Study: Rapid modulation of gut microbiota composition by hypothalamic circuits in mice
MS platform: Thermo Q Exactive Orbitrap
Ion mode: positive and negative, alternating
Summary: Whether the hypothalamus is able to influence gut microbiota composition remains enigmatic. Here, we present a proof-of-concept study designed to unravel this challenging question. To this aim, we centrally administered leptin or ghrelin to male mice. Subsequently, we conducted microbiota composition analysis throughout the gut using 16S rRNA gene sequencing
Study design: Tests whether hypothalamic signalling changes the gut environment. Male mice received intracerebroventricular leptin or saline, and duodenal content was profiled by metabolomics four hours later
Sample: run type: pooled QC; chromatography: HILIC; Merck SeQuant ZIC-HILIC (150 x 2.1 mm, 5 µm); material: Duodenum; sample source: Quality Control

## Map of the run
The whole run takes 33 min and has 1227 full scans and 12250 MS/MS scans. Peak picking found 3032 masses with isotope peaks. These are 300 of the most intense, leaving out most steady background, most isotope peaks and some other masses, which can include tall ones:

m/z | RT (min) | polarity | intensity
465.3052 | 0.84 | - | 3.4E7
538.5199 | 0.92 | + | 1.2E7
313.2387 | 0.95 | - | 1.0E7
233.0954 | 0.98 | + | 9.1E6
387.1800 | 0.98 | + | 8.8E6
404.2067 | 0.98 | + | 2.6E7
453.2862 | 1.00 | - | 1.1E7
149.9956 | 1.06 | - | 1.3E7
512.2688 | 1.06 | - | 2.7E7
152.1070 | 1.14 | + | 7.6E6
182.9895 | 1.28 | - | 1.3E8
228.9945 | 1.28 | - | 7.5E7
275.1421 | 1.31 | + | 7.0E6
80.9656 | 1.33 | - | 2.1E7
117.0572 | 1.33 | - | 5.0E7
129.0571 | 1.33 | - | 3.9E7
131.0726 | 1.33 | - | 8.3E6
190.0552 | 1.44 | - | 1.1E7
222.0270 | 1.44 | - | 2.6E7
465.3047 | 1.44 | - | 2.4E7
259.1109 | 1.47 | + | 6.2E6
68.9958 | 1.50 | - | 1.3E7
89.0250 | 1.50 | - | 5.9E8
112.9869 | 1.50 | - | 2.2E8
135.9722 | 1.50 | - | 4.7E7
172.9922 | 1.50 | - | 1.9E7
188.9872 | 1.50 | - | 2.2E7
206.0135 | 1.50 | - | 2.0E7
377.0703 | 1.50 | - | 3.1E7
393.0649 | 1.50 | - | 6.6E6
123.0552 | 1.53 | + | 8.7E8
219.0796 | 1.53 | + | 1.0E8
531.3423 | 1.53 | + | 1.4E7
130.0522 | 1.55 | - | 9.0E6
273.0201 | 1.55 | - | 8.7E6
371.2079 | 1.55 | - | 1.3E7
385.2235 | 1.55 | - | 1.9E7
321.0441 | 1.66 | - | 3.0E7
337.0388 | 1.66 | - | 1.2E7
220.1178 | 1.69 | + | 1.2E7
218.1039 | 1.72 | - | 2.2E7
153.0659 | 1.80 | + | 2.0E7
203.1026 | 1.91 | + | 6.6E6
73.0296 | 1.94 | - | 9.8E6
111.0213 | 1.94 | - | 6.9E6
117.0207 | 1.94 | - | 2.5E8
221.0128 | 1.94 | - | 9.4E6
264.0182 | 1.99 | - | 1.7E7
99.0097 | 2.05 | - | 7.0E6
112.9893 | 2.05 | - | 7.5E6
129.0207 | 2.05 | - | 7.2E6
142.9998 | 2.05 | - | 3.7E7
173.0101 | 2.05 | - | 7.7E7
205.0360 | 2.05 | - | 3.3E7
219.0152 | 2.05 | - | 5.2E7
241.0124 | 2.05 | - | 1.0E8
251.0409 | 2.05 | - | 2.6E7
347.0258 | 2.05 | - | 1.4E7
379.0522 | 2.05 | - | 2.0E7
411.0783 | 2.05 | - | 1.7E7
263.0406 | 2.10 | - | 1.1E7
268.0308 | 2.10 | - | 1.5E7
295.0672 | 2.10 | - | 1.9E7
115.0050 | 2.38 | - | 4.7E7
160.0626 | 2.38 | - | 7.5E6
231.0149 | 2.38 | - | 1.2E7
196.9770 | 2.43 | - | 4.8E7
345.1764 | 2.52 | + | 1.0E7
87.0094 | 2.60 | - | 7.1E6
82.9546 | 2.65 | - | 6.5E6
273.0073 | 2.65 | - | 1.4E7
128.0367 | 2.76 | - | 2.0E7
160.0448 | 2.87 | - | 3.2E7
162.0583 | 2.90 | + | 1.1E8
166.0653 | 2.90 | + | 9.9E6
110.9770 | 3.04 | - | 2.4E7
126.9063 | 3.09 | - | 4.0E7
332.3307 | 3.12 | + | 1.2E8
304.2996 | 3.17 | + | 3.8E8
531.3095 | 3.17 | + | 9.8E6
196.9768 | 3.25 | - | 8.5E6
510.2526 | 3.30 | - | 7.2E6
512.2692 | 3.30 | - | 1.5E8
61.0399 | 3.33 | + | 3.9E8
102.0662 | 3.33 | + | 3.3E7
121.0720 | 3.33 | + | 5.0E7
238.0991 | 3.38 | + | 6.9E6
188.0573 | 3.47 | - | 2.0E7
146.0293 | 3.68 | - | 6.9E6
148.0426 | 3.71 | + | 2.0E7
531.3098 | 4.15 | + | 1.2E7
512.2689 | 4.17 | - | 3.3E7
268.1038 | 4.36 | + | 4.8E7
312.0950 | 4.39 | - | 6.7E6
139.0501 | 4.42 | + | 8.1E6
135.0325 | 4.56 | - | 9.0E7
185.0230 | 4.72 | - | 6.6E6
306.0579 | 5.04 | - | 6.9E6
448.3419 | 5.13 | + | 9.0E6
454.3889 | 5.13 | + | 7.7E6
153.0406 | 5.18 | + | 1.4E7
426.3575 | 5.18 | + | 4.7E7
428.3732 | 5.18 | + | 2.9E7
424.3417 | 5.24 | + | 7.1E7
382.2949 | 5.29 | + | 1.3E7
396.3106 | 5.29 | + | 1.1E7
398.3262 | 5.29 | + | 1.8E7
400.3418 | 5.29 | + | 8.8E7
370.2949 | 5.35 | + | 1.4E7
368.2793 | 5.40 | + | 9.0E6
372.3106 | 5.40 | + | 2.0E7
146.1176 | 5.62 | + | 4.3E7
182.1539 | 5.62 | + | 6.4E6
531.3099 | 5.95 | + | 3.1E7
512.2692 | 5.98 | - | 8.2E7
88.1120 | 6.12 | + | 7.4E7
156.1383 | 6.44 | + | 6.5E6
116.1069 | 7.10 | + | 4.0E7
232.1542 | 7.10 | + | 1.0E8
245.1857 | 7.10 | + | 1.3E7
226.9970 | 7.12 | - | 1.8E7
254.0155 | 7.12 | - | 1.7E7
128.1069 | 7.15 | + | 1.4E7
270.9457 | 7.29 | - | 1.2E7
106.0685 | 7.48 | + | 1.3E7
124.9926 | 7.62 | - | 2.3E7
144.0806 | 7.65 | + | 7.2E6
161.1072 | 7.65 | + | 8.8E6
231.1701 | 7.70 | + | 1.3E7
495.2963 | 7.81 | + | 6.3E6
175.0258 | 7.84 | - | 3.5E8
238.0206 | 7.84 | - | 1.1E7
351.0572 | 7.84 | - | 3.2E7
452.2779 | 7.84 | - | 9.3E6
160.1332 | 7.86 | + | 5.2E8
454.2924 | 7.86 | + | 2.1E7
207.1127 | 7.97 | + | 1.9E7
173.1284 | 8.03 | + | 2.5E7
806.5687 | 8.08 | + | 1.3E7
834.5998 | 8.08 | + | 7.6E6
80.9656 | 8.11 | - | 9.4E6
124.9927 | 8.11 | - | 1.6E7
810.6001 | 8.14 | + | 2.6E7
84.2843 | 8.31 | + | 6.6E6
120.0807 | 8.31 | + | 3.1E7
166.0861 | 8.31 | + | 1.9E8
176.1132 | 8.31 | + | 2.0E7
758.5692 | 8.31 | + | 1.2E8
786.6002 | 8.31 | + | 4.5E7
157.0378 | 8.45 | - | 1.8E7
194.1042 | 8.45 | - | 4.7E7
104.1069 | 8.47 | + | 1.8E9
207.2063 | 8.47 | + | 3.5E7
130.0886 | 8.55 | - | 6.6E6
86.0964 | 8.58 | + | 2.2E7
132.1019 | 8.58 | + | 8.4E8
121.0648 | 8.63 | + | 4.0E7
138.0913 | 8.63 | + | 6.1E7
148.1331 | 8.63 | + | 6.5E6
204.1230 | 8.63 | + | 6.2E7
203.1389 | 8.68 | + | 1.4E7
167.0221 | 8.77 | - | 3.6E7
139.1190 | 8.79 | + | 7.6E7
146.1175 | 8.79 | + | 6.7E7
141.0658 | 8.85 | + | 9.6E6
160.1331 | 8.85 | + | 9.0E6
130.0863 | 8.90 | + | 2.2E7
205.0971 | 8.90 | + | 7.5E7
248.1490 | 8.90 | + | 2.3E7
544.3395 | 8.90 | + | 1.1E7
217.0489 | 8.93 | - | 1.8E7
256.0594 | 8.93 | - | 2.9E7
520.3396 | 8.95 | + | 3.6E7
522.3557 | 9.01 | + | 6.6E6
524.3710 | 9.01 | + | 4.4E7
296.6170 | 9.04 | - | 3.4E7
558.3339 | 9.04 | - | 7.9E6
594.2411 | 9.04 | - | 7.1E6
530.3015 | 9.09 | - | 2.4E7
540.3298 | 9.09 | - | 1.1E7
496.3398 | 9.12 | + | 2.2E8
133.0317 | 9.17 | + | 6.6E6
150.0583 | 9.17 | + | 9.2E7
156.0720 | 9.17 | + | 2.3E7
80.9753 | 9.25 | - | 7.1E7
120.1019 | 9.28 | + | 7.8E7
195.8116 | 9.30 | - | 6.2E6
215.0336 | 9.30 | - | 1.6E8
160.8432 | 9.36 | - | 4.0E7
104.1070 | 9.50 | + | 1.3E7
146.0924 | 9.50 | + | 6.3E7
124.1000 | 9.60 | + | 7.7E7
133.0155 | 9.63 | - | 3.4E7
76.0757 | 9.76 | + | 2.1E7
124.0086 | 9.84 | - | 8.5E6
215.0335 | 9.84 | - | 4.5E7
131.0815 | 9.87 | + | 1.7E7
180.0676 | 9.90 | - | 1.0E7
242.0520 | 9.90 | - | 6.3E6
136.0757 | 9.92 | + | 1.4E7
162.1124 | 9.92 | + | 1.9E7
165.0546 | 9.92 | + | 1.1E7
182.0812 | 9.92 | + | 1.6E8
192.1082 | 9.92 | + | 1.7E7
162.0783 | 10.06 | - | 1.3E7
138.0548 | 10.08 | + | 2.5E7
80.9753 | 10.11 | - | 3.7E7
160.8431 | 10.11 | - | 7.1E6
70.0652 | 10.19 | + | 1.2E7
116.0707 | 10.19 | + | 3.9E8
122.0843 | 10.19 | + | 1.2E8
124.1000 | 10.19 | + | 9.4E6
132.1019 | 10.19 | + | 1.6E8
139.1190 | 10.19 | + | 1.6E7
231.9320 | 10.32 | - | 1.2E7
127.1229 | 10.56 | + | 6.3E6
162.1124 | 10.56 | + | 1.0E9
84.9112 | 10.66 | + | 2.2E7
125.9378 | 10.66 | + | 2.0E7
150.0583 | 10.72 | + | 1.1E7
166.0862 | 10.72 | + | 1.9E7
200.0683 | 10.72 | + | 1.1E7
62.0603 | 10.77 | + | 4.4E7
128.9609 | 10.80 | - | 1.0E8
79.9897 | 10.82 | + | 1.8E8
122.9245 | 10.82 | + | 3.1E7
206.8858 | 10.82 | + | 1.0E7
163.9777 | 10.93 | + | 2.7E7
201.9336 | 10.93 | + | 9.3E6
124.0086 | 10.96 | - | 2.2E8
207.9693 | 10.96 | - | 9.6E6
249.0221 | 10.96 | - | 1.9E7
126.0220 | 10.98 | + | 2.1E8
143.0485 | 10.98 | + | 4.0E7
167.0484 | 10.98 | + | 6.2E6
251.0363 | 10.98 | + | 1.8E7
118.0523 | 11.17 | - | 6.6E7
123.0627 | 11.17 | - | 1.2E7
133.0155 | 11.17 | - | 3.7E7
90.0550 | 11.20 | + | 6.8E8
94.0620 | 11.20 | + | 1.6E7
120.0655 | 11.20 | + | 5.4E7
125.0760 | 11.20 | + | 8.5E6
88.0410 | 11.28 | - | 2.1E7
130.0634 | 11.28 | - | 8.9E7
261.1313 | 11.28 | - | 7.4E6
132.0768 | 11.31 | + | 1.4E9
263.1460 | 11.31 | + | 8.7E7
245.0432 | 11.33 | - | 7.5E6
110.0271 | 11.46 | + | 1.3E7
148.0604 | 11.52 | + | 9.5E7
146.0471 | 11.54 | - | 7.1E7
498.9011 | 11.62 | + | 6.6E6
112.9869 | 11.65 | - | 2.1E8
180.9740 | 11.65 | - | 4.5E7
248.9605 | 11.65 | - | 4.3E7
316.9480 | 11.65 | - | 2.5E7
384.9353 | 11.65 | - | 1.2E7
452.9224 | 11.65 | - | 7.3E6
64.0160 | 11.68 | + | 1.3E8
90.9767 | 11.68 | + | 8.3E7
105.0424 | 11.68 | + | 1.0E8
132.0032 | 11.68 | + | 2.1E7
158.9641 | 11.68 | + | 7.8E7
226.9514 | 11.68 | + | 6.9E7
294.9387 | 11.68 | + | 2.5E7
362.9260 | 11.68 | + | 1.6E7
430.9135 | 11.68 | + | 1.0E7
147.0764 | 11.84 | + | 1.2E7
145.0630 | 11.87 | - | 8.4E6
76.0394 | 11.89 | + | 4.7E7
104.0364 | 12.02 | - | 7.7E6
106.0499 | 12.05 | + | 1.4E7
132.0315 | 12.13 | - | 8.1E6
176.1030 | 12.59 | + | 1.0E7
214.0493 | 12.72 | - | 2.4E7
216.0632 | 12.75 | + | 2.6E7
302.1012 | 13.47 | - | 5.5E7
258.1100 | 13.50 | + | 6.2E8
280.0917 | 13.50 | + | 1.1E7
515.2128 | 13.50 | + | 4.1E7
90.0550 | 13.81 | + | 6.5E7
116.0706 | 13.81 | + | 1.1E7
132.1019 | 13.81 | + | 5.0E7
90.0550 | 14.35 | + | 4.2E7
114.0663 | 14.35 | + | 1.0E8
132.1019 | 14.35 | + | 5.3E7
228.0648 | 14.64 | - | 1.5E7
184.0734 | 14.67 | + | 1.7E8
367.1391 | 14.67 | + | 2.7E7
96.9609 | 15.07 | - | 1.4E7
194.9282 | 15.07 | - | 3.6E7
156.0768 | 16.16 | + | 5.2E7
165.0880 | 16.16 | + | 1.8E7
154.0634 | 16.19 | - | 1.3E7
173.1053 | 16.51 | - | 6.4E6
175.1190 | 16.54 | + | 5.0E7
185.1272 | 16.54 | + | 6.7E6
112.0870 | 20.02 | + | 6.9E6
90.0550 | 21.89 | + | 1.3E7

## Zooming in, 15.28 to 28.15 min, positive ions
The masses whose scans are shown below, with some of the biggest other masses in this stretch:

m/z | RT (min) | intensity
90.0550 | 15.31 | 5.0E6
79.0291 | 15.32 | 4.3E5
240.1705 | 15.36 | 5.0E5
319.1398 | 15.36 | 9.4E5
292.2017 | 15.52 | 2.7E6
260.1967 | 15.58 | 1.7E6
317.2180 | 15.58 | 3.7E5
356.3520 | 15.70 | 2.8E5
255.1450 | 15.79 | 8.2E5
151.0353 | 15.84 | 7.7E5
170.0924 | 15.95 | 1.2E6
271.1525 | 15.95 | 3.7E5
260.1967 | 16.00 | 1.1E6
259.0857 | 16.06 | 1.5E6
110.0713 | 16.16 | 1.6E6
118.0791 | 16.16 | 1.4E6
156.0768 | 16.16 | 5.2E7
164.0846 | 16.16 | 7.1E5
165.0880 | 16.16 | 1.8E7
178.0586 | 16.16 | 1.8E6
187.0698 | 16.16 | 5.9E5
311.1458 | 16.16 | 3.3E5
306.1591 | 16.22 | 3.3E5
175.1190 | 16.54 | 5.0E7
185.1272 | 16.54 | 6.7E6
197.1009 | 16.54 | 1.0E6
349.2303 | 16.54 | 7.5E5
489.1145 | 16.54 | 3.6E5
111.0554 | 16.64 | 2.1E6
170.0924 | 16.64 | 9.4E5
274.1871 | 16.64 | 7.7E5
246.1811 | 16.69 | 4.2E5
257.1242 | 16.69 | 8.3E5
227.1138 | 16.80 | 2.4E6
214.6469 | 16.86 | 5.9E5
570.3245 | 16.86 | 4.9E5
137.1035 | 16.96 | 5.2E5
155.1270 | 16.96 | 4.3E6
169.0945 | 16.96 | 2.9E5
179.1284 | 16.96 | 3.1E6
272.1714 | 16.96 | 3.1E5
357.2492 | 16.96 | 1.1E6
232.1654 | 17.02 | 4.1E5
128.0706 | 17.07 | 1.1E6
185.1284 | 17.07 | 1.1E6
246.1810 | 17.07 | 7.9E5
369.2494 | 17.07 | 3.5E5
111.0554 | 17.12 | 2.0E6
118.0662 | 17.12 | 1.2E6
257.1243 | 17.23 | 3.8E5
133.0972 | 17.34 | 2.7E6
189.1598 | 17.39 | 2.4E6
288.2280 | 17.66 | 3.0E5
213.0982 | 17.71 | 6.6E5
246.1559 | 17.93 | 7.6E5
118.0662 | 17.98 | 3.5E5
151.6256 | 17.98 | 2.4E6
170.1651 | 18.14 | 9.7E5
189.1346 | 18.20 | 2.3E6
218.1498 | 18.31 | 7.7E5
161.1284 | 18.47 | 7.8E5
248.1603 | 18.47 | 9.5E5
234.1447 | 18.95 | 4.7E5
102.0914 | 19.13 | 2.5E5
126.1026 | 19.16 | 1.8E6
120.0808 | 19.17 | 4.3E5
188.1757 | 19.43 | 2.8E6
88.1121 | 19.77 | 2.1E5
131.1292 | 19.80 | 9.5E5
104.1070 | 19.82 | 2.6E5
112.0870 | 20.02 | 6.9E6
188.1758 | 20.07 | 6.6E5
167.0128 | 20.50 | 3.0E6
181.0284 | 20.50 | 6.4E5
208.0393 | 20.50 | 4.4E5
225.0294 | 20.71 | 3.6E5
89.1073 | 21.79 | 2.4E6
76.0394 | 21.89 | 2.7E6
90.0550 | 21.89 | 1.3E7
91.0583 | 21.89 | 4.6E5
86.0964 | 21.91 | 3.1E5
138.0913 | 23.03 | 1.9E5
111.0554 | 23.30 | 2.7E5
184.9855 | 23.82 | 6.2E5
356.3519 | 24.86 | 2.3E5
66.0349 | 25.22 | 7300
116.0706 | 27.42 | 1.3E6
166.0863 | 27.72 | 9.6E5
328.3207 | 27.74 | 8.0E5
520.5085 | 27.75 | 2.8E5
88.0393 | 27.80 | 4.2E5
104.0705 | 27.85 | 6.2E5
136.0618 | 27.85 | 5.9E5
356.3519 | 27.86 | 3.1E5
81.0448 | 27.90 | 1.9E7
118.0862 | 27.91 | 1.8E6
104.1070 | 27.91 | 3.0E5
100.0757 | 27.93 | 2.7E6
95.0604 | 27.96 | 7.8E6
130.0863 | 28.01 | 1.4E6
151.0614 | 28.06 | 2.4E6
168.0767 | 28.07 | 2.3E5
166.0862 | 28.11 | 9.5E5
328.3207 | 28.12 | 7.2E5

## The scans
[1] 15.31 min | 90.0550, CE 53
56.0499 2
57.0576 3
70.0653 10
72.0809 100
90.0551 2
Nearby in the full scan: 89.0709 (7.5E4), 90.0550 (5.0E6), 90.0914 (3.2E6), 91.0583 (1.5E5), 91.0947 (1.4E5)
Composition C3H8NO2+; not identified further. Some main peaks are unassigned, so the spectrum may be mixed.

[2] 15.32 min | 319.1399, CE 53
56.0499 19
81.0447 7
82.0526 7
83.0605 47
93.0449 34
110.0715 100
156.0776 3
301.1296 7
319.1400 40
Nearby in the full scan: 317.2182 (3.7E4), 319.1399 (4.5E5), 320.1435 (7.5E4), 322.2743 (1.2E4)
Tentatively histidyltyrosine, NC(Cc1cnc[nH]1)C(=O)NC(Cc1ccc(O)cc1)C(=O)O or a related isomer (C15H18N4O4, [M+H]+). Confidence 0.52. Likely class: Carboxylic acids and derivatives.
Ranked candidates for C15H18N4O4 [M+H]+: histidyltyrosine, NC(Cc1cnc[nH]1)C(=O)NC(Cc1ccc(O)cc1)C(=O)O (0.34); other (0.66)
Assigned peaks: 319.1400 precursor; 301.1296 C15H17N4O3+ (H2O lost); 110.0715 C5H8N3+; 93.0449 C5H5N2+; 83.0605 C4H7N2+; 81.0447 C4H5N2+; 56.0499 C3H6N+

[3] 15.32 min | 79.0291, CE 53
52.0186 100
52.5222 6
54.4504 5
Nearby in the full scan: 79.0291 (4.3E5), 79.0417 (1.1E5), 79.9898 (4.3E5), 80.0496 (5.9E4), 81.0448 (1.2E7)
Likely formula C4H2N2 ([M+H]+, ion C4H3N2+). This scan alone may not settle the call. Confidence 0.89.
Assigned peaks: 52.0186 C3H2N+ (HCN lost)

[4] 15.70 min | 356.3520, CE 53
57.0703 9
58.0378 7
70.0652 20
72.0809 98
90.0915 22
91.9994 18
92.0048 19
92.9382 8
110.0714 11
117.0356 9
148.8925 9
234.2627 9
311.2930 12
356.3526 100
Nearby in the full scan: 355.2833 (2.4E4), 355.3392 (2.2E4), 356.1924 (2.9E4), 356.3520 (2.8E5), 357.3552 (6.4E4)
Composition C22H46NO2+; not identified further. This scan alone may not settle the call. Confidence 0.97.
Assigned peaks: 356.3526 precursor; 90.0915 C4H12NO+; 72.0809 C4H10N+; 70.0652 C4H8N+; 57.0703 C4H9+

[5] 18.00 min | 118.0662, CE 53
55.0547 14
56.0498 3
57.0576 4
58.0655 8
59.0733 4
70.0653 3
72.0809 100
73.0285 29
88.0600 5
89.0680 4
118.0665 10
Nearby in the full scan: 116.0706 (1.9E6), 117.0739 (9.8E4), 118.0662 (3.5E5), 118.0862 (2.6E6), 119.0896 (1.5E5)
Unassigned. The spectrum may be mixed.

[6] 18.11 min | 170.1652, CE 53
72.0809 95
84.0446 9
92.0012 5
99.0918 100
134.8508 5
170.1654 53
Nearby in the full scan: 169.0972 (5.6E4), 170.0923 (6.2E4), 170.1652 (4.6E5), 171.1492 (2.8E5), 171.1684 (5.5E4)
Composition C9H20N3+; not identified further. Confidence 1.00.
Assigned peaks: 170.1654 precursor; 99.0918 C5H11N2+ (C4H9N lost); 72.0809 C4H10N+ (C5H10N2 lost)

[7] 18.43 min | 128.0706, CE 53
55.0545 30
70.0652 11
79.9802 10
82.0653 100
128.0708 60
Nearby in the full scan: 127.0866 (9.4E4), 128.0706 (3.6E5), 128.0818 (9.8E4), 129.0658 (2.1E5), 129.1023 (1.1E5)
Likely formula C6H9NO2 ([M+H]+, ion C6H10NO2+). Confidence 0.78.
Ranked candidates for C6H9NO2 [M+H]+: 4-Methylene-proline, C=C1CNC(C(=O)O)C1 (0.24); 2,3,4,5-tetrahydropyridine-2-carboxylic acid, O=C(O)C1CCCC=N1 (0.09); 4-methyl-2-pyrroline-5-carboxylic acid, CC1C=CNC1C(=O)O (0.06); other (0.61)
Assigned peaks: 128.0708 precursor; 82.0653 C5H8N+ (CH2O2 lost); 70.0652 C4H8N+ (C2H2O2 lost); 55.0545 C4H7+ (C2H3NO2 lost)

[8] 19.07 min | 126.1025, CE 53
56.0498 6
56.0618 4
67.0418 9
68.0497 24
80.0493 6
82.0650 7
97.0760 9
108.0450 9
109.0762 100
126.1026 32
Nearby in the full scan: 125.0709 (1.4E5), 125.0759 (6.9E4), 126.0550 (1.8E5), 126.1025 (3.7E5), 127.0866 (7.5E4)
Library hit: 1-Methylhistamine; C6H11N3; [M+H]+; c1c(CCN)ncn1C. Class: Organic nitrogen compounds / Organonitrogen compounds.
Assigned peaks: 126.1026 precursor; 109.0762 C6H9N2+ (NH3 lost); 97.0760 C5H9N2+ (CH3N lost); 82.0650 C5H8N+ (CH4N2 lost); 68.0497 C4H6N+ (C2H6N2 lost); 56.0498 C3H6N+ (C3H6N2 lost)

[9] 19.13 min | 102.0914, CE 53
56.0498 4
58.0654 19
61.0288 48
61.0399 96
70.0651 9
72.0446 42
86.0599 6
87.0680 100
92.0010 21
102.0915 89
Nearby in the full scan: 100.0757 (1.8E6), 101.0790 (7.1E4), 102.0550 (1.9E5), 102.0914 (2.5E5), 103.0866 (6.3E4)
Composition C5H12NO+; not identified further. The spectrum may be mixed.

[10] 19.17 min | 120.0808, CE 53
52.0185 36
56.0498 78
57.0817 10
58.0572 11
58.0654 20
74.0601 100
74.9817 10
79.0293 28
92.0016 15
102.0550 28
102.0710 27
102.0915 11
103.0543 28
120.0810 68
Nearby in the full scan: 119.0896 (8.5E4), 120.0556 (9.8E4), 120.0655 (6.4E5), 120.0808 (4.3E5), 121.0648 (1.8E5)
Composition C8H10N+; not identified further. May be an in-source fragment. The spectrum may be mixed.

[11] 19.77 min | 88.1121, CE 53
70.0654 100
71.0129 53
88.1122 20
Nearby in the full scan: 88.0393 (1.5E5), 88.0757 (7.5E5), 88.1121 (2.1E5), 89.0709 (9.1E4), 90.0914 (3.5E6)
Composition C5H14N+; not identified further. The spectrum may be mixed.

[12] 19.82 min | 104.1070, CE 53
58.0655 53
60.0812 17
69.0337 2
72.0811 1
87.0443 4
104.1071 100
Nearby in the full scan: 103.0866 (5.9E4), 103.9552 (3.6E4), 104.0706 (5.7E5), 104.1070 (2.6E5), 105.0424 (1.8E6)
Tentatively Choline, C[N+](C)(C)CCO or a related isomer (C5H14NO, [M]+). Confidence 0.67. Likely class: Organonitrogen compounds. The spectrum may be mixed.
Ranked candidates for C5H14NO [M]+: Choline, C[N+](C)(C)CCO (0.47); other (0.53)
Assigned peaks: 104.1071 precursor; 60.0812 C3H10N+ (C2H4O lost); 58.0655 C3H8N+ (C2H6O lost)

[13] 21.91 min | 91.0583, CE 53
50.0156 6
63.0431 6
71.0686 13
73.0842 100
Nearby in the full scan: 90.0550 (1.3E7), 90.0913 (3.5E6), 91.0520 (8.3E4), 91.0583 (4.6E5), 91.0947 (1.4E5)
Composition C3H8NO2+; not identified further. The selected precursor is its M+1 isotope peak.

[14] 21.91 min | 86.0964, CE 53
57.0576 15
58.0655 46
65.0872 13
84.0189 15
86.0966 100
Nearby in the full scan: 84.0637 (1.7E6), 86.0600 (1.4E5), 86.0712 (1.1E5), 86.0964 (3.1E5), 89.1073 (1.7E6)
Likely formula C5H11N ([M+H]+, ion C5H12N+). Confidence 0.75.
Assigned peaks: 86.0966 precursor; 58.0655 C3H8N+ (C2H4 lost)

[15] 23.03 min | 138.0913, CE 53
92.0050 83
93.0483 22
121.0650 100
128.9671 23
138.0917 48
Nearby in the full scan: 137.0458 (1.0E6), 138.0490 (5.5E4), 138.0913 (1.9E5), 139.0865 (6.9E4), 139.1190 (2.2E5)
Composition C8H12NO+; not identified further.

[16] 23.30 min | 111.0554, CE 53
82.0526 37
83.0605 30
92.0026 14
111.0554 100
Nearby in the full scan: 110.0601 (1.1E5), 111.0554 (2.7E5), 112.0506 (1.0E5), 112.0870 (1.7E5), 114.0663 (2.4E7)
Likely formula C5H6N2O ([M+H]+, ion C5H7N2O+). Confidence 0.99. Likely class: Azoles.
Ranked candidates for C5H6N2O [M+H]+: Imidazole-4-acetaldehyde, O=CCc1c[nH]cn1 (0.38); 2-(1H-imidazol-2-yl)ethenol, OC=Cc1ncc[nH]1 (0.08); 1,2-dihydropyrazine-2-carbaldehyde, O=CC1C=NC=CN1 (0.05); other (0.49)
Assigned peaks: 111.0554 precursor; 83.0605 C4H7N2+ (CO lost)

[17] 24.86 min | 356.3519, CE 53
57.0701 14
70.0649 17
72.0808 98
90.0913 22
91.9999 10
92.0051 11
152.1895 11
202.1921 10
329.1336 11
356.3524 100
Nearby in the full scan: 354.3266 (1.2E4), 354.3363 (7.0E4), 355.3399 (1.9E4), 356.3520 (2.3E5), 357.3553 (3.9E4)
Likely formula C22H45NO2 ([M+H]+, ion C22H46NO2+). Confidence 0.88. Likely class: Fatty Acyls.
Ranked candidates for C22H45NO2 [M+H]+: 2-(dimethylamino)ethyl octadecanoate, CCCCCCCCCCCCCCCCCC(=O)OCCN(C)C (0.21); other (0.79)
Assigned peaks: 356.3524 precursor; 90.0913 C4H12NO+; 72.0808 C4H10N+; 70.0649 C4H8N+; 57.0701 C4H9+

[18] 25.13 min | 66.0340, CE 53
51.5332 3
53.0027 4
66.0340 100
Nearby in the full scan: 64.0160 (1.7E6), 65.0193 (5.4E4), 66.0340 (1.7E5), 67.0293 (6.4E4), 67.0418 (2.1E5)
Tentative composition C4H4N+. Another ion of the same compound would help confirm this.

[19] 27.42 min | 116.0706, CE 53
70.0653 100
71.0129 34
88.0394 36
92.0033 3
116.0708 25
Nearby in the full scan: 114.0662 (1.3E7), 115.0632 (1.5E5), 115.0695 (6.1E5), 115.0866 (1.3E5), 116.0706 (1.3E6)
Likely formula C5H9NO2 ([M+H]+, ion C5H10NO2+). Confidence 0.88. Likely class: Carboxylic acids and derivatives.
Ranked candidates for C5H9NO2 [M+H]+: Proline, O=C(O)C1CCCN1 (0.41); other (0.59)
Assigned peaks: 116.0708 precursor; 88.0394 C3H6NO2+ (C2H4 lost); 71.0129 C3H3O2+ (C2H7N lost); 70.0653 C4H8N+ (CH2O2 lost)

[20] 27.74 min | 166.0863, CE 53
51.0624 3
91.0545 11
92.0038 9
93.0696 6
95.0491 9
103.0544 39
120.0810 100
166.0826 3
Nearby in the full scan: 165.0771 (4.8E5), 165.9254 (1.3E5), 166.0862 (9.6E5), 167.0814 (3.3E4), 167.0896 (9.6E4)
C9H11NO2, seen as [M+H]+. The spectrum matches Phenylalanine, NC(Cc1ccccc1)C(=O)O (MSI level 2). Compound class: Organic acids and derivatives / Carboxylic acids and derivatives.
Assigned peaks: 120.0810 C8H10N+ phenylalanine immonium; 103.0544 C8H7+ (CH5NO2 lost); 95.0491 C6H7O+ (C3H5NO lost); 93.0696 C7H9+ from *Cc1ccccc1; 91.0545 C7H7+ benzyl/tropylium

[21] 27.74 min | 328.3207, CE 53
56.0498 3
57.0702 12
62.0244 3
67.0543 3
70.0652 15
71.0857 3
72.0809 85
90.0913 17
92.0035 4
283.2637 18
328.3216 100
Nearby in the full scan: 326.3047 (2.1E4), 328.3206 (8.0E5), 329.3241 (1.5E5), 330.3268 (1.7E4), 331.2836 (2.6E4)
Likely formula C20H41NO2 ([M+H]+, ion C20H42NO2+). Confidence 0.98. Likely class: Fatty Acyls.
Ranked candidates for C20H41NO2 [M+H]+: 2-(dimethylamino)ethyl hexadecanoate, CCCCCCCCCCCCCCCC(=O)OCCN(C)C (0.16); 1-(dimethylamino)ethyl hexadecanoate, CCCCCCCCCCCCCCCC(=O)OC(C)N(C)C (0.09); other (0.75)
Assigned peaks: 328.3216 precursor; 283.2637 C18H35O2+ (C2H7N lost); 90.0913 C4H12NO+; 72.0809 C4H10N+; 71.0857 C5H11+; 70.0652 C4H8N+; 57.0702 C4H9+

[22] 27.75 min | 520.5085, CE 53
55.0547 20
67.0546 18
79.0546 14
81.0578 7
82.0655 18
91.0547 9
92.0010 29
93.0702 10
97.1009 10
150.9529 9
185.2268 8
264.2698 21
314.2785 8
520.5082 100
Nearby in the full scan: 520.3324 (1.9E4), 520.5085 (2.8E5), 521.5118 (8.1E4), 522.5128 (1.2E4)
Cer 18:1;O2/16:0, C34H67NO3, [M+H-H2O]+; ceramide by its class-specific fragments. Double-bond positions are not determined.
Assigned peaks: 520.5082 precursor; 264.2698 C18H34N+; 185.2268 C13H29+; 97.1009 C7H13+; 93.0702 C7H9+; 91.0547 C7H7+; 82.0655 C5H8N+; 79.0546 C6H7+; 67.0546 C5H7+; 55.0547 C4H7+

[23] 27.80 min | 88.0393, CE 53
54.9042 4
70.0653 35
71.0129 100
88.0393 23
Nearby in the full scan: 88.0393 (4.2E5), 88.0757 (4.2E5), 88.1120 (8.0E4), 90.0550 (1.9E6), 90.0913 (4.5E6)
Composition C3H6NO2+; not identified further. Confidence 1.00.
Assigned peaks: 88.0393 precursor; 71.0129 C3H3O2+ (NH3 lost)

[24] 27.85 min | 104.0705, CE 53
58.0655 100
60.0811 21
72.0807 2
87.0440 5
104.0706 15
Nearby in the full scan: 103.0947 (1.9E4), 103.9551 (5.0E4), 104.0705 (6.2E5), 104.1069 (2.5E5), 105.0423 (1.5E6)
Likely formula C4H9NO2 ([M+H]+, ion C4H10NO2+). Confidence 0.98. Likely class: Carboxylic acids and derivatives.
Ranked candidates for C4H9NO2 [M+H]+: 2-aminobutyric acid, CCC(N)C(=O)O (0.14); other (0.86)
Assigned peaks: 104.0706 precursor; 87.0440 C4H7O2+ (NH3 lost); 60.0811 C3H10N+ (CO2 lost); 58.0655 C3H8N+ (CH2O2 lost)

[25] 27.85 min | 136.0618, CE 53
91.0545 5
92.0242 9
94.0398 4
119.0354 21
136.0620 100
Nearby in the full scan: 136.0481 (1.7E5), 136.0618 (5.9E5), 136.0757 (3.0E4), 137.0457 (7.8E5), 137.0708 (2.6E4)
Composition C5H6N5+; not identified further. Confidence 1.00. Likely class: Imidazopyrimidines.
Assigned peaks: 136.0620 precursor; 119.0354 C5H3N4+ (NH3 lost); 94.0398 C4H4N3+ (CH2N2 lost); 92.0242 C4H2N3+ (CH4N2 lost)

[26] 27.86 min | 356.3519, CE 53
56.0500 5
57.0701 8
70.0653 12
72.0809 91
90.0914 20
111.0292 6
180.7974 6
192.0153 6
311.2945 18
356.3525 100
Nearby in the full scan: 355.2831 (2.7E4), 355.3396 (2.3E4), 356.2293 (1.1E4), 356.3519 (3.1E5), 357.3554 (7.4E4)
Likely formula C22H45NO2 ([M+H]+, ion C22H46NO2+). Confidence 0.99. Likely class: Fatty Acyls.
Ranked candidates for C22H45NO2 [M+H]+: 2-(dimethylamino)ethyl octadecanoate, CCCCCCCCCCCCCCCCCC(=O)OCCN(C)C (0.28); 1-(dimethylamino)ethyl octadecanoate, CCCCCCCCCCCCCCCCCC(=O)OC(C)N(C)C (0.04); other (0.68)
Assigned peaks: 356.3525 precursor; 311.2945 C20H39O2+ (C2H7N lost); 90.0914 C4H12NO+; 72.0809 C4H10N+; 70.0653 C4H8N+; 57.0701 C4H9+; 56.0500 C3H6N+

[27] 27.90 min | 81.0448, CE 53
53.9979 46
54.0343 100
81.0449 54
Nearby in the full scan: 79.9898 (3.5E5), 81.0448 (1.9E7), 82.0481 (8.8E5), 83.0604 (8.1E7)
Likely formula C4H4N2 ([M+H]+, ion C4H5N2+). Confidence 0.90.
Assigned peaks: 81.0449 precursor; 54.0343 C3H4N+ (HCN lost)

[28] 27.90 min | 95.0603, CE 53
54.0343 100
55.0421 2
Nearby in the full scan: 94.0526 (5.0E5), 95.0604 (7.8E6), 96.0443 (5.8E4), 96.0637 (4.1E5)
Composition C5H7N2+; not identified further. Confidence 1.00.
Assigned peaks: 54.0343 C3H4N+ (C2H3N lost)

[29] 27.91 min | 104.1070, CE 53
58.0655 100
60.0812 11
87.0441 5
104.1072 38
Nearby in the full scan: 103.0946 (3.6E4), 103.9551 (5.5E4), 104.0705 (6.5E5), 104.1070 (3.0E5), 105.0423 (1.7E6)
Composition C5H14NO+; not identified further. Confidence 1.00. Likely class: Organonitrogen compounds.
Assigned peaks: 104.1072 precursor; 60.0812 C3H10N+ (C2H4O lost); 58.0655 C3H8N+ (C2H6O lost)

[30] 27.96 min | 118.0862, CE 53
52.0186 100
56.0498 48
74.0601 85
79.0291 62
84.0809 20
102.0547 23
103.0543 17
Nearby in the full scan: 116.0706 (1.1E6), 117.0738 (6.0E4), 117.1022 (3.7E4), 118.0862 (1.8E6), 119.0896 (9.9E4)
Composition C5H12NO2+; not identified further. Confidence 0.99.
Assigned peaks: 102.0547 C4H8NO2+ (CH4 lost); 74.0601 C3H8NO+ (C2H4O lost); 56.0498 C3H6N+ (C2H6O2 lost); 52.0186 C3H2N+

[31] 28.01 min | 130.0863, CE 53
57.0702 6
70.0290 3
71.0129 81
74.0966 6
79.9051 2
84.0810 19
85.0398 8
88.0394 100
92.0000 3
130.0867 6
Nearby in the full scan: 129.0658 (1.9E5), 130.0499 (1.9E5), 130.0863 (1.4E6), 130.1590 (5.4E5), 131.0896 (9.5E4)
Composition C6H12NO2+; not identified further. Confidence 1.00.
Assigned peaks: 130.0867 precursor; 88.0394 C3H6NO2+ (C3H6 lost); 84.0810 C5H10N+ (CH2O2 lost); 74.0966 C4H12N+ (C2O2 lost); 71.0129 C3H3O2+ (C3H9N lost); 57.0702 C4H9+ (C2H3NO2 lost)

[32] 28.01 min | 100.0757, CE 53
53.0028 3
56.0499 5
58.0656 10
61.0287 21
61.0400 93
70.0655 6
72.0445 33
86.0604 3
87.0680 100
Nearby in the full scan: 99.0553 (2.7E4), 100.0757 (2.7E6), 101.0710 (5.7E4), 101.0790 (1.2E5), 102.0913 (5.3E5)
Composition C5H10NO+; not identified further. Confidence 0.90.
Assigned peaks: 72.0445 C3H6NO+ (C2H4 lost); 70.0655 C4H8N+ (CH2O lost); 58.0656 C3H8N+ (C2H2O lost); 56.0499 C3H6N+ (C2H4O lost)

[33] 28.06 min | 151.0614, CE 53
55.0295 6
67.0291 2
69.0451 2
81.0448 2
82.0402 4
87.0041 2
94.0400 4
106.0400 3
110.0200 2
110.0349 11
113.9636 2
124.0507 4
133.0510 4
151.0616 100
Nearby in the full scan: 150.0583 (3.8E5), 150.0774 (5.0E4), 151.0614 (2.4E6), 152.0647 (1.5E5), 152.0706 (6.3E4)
Composition C6H7N4O+; not identified further. Confidence 1.00. Likely class: Imidazopyrimidines.
Assigned peaks: 151.0616 precursor; 133.0510 C6H5N4+ (H2O lost); 124.0507 C5H6N3O+ (HCN lost); 110.0349 C4H4N3O+ (C2H3N lost); 106.0400 C5H4N3+ (CH3NO lost); 94.0400 C4H4N3+ (C2H3NO lost); 82.0402 C3H4N3+ (C3H3NO lost); 81.0448 C4H5N2+ (C2H2N2O lost); 69.0451 C3H5N2+ (C3H2N2O lost); 67.0291 C3H3N2+ (C3H4N2O lost); 55.0295 C2H3N2+ (C4H4N2O lost)

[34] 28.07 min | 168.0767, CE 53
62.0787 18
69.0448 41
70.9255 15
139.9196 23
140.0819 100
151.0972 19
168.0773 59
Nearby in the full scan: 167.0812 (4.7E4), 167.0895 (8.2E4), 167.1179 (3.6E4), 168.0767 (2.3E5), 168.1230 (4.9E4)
Composition C7H10N3O2+; not identified further. Confidence 0.98.
Assigned peaks: 168.0773 precursor; 140.0819 C6H10N3O+ (CO lost); 69.0448 C3H5N2+ (C4H5NO2 lost)

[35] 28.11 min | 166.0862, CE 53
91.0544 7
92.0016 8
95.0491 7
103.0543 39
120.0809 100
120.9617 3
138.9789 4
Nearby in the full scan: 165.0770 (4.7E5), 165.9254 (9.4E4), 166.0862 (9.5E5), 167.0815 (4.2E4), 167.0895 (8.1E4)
C9H11NO2, seen as [M+H]+; assigned to Phenylalanine, NC(Cc1ccccc1)C(=O)O. Confidence 0.94. Likely class: Carboxylic acids and derivatives.
Ranked candidates for C9H11NO2 [M+H]+: Phenylalanine, NC(Cc1ccccc1)C(=O)O (0.94); other (0.06)
Assigned peaks: 120.0809 C8H10N+ phenylalanine immonium; 103.0543 C8H7+ (CH5NO2 lost); 95.0491 C6H7O+ (C3H5NO lost); 91.0544 C7H7+ benzyl/tropylium

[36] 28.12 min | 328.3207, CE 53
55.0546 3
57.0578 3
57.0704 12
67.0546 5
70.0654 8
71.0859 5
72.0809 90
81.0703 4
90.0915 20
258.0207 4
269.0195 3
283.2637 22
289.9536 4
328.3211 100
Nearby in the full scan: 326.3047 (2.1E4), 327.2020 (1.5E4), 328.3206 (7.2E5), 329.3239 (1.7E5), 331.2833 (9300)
Likely formula C20H41NO2 ([M+H]+, ion C20H42NO2+). Confidence 0.97. Likely class: Fatty Acyls.
Ranked candidates for C20H41NO2 [M+H]+: 2-(dimethylamino)ethyl hexadecanoate, CCCCCCCCCCCCCCCC(=O)OCCN(C)C (0.16); 1-(dimethylamino)ethyl hexadecanoate, CCCCCCCCCCCCCCCC(=O)OC(C)N(C)C (0.09); other (0.75)
Assigned peaks: 328.3211 precursor; 283.2637 C18H35O2+ (C2H7N lost); 90.0915 C4H12NO+; 81.0703 C6H9+; 72.0809 C4H10N+; 71.0859 C5H11+; 70.0654 C4H8N+; 67.0546 C5H7+; 57.0704 C4H9+

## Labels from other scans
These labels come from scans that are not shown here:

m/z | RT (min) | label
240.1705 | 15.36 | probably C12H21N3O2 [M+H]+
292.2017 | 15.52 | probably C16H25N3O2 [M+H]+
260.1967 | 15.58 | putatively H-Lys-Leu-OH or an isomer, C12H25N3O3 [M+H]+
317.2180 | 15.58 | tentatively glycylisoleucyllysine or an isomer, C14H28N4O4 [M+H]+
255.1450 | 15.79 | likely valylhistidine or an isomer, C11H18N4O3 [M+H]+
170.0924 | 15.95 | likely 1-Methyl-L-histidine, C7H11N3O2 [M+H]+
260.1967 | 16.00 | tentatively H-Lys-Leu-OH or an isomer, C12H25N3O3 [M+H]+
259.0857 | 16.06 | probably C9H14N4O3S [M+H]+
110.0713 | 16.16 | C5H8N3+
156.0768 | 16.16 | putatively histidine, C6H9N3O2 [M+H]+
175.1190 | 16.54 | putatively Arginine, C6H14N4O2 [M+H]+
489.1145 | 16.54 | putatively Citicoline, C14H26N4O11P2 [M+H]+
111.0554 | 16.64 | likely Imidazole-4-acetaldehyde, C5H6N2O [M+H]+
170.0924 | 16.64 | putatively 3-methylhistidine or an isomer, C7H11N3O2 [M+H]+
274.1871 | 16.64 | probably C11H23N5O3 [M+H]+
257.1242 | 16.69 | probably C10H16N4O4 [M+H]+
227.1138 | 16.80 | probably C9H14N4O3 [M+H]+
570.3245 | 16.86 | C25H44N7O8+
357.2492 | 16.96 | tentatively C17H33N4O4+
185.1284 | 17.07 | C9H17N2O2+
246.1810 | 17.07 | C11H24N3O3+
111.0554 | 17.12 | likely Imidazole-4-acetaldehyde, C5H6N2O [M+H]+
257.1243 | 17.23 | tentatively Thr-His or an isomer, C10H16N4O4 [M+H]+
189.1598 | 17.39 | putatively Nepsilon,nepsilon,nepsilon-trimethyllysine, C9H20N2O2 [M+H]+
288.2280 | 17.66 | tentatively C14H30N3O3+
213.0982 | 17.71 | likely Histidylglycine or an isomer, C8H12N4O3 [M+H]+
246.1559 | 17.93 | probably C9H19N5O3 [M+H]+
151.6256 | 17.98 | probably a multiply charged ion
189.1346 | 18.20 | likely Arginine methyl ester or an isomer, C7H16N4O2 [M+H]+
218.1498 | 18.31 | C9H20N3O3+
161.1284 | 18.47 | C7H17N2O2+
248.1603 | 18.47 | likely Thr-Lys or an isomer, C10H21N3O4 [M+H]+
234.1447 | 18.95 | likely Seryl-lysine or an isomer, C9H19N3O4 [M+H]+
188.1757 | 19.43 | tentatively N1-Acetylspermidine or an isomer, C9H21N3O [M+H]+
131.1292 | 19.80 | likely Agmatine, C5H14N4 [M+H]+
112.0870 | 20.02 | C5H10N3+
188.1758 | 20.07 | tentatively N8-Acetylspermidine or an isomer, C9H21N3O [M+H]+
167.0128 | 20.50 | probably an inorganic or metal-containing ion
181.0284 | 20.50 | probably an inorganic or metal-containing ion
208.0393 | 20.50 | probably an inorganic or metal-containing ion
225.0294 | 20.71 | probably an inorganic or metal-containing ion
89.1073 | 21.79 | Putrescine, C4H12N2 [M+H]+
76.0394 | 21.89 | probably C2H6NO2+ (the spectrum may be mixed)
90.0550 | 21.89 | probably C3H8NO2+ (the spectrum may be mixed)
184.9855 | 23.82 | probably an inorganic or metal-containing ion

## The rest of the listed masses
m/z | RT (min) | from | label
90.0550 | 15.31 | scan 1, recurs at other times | probably C3H8NO2+ (the spectrum may be mixed) (perhaps background, or a peak's tail)
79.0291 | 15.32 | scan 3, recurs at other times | probably C4H2N2 [M+H]+ (perhaps background, or a peak's tail)
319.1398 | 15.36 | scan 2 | tentatively histidyltyrosine or an isomer, C15H18N4O4 [M+H]+
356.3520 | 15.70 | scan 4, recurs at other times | probably C22H46NO2+ (perhaps background, or a peak's tail)
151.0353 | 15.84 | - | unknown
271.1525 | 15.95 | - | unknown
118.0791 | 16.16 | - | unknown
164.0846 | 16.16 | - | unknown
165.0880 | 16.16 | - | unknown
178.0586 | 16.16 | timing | probably [M+Na]+ of the molecule that gives 156.0768 (putatively histidine)
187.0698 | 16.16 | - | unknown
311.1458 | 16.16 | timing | probably [2M+H]+ of the molecule that gives 156.0768 (putatively histidine)
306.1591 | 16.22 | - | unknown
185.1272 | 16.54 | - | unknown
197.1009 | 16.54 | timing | probably [M+Na]+ of the molecule that gives 175.1190 (putatively Arginine)
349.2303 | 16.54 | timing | probably [2M+H]+ of the molecule that gives 175.1190 (putatively Arginine)
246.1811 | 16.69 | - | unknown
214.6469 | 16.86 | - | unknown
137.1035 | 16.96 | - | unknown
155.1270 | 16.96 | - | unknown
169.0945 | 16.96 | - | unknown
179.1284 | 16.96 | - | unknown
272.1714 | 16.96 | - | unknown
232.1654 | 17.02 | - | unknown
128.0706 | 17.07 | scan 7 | probably C6H9NO2 [M+H]+
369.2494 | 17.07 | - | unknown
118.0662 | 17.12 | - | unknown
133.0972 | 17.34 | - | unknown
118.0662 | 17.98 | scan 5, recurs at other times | unknown (perhaps background, or a peak's tail)
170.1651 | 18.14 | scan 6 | C9H20N3+
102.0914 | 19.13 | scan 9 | probably C5H12NO+ (the spectrum may be mixed)
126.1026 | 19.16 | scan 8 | putatively 1-Methylhistamine, C6H11N3 [M+H]+
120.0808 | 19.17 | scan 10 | probably C8H10N+ (the spectrum may be mixed)
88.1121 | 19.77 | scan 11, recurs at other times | probably C5H14N+ (the spectrum may be mixed) (perhaps background, or a peak's tail)
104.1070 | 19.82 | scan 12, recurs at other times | tentatively Choline or an isomer, C5H14NO [M]+ (the spectrum may be mixed) (perhaps background, or a peak's tail)
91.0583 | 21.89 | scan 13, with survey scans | probably an isotope peak of 90.0550
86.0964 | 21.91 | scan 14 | probably C5H11N [M+H]+
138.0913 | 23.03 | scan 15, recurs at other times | probably C8H12NO+ (perhaps background, or a peak's tail)
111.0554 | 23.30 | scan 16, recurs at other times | probably C5H6N2O [M+H]+ (perhaps background, or a peak's tail)
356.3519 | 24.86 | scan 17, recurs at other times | probably C22H45NO2 [M+H]+ (perhaps background, or a peak's tail)
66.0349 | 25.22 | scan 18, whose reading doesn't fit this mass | unknown
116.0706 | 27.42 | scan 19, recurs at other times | probably C5H9NO2 [M+H]+ (perhaps background, or a peak's tail)
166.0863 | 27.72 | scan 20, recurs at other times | putatively Phenylalanine, C9H11NO2 [M+H]+ (perhaps background, or a peak's tail)
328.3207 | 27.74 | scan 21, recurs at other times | probably C20H41NO2 [M+H]+ (perhaps background, or a peak's tail)
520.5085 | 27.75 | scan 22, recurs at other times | Cer 18:1;O2/16:0, C34H67NO3 [M+H-H2O]+ (perhaps background, or a peak's tail)
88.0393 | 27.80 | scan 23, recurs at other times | C3H6NO2+ (perhaps background, or a peak's tail)
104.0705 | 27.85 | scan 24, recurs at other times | probably C4H9NO2 [M+H]+ (perhaps background, or a peak's tail)
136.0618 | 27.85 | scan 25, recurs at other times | C5H6N5+ (perhaps background, or a peak's tail)
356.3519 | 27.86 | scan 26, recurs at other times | probably C22H45NO2 [M+H]+ (perhaps background, or a peak's tail)
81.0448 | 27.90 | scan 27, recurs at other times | probably C4H4N2 [M+H]+ (perhaps background, or a peak's tail)
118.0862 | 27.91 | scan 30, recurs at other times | C5H12NO2+ (perhaps background, or a peak's tail)
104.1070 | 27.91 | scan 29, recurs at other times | C5H14NO+ (perhaps background, or a peak's tail)
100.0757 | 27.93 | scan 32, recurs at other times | C5H10NO+ (perhaps background, or a peak's tail)
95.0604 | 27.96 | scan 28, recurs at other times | C5H7N2+ (perhaps background, or a peak's tail)
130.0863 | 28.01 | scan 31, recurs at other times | C6H12NO2+ (perhaps background, or a peak's tail)
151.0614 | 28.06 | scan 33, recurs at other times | C6H7N4O+ (perhaps background, or a peak's tail)
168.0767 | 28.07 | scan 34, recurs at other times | C7H10N3O2+ (perhaps background, or a peak's tail)
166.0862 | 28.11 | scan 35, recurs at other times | Phenylalanine, C9H11NO2 [M+H]+ (perhaps background, or a peak's tail)
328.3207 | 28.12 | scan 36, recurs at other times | probably C20H41NO2 [M+H]+ (perhaps background, or a peak's tail)

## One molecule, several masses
- At 16.16 min, 3 masses probably come from one molecule, putatively histidine (C6H9N3O2): 156.0768 [M+H]+, 178.0586 [M+Na]+ and 311.1458 [2M+H]+.
- At 16.54 min, 3 masses probably come from one molecule, putatively Arginine (C6H14N4O2): 175.1190 [M+H]+, 197.1009 [M+Na]+ and 349.2303 [2M+H]+.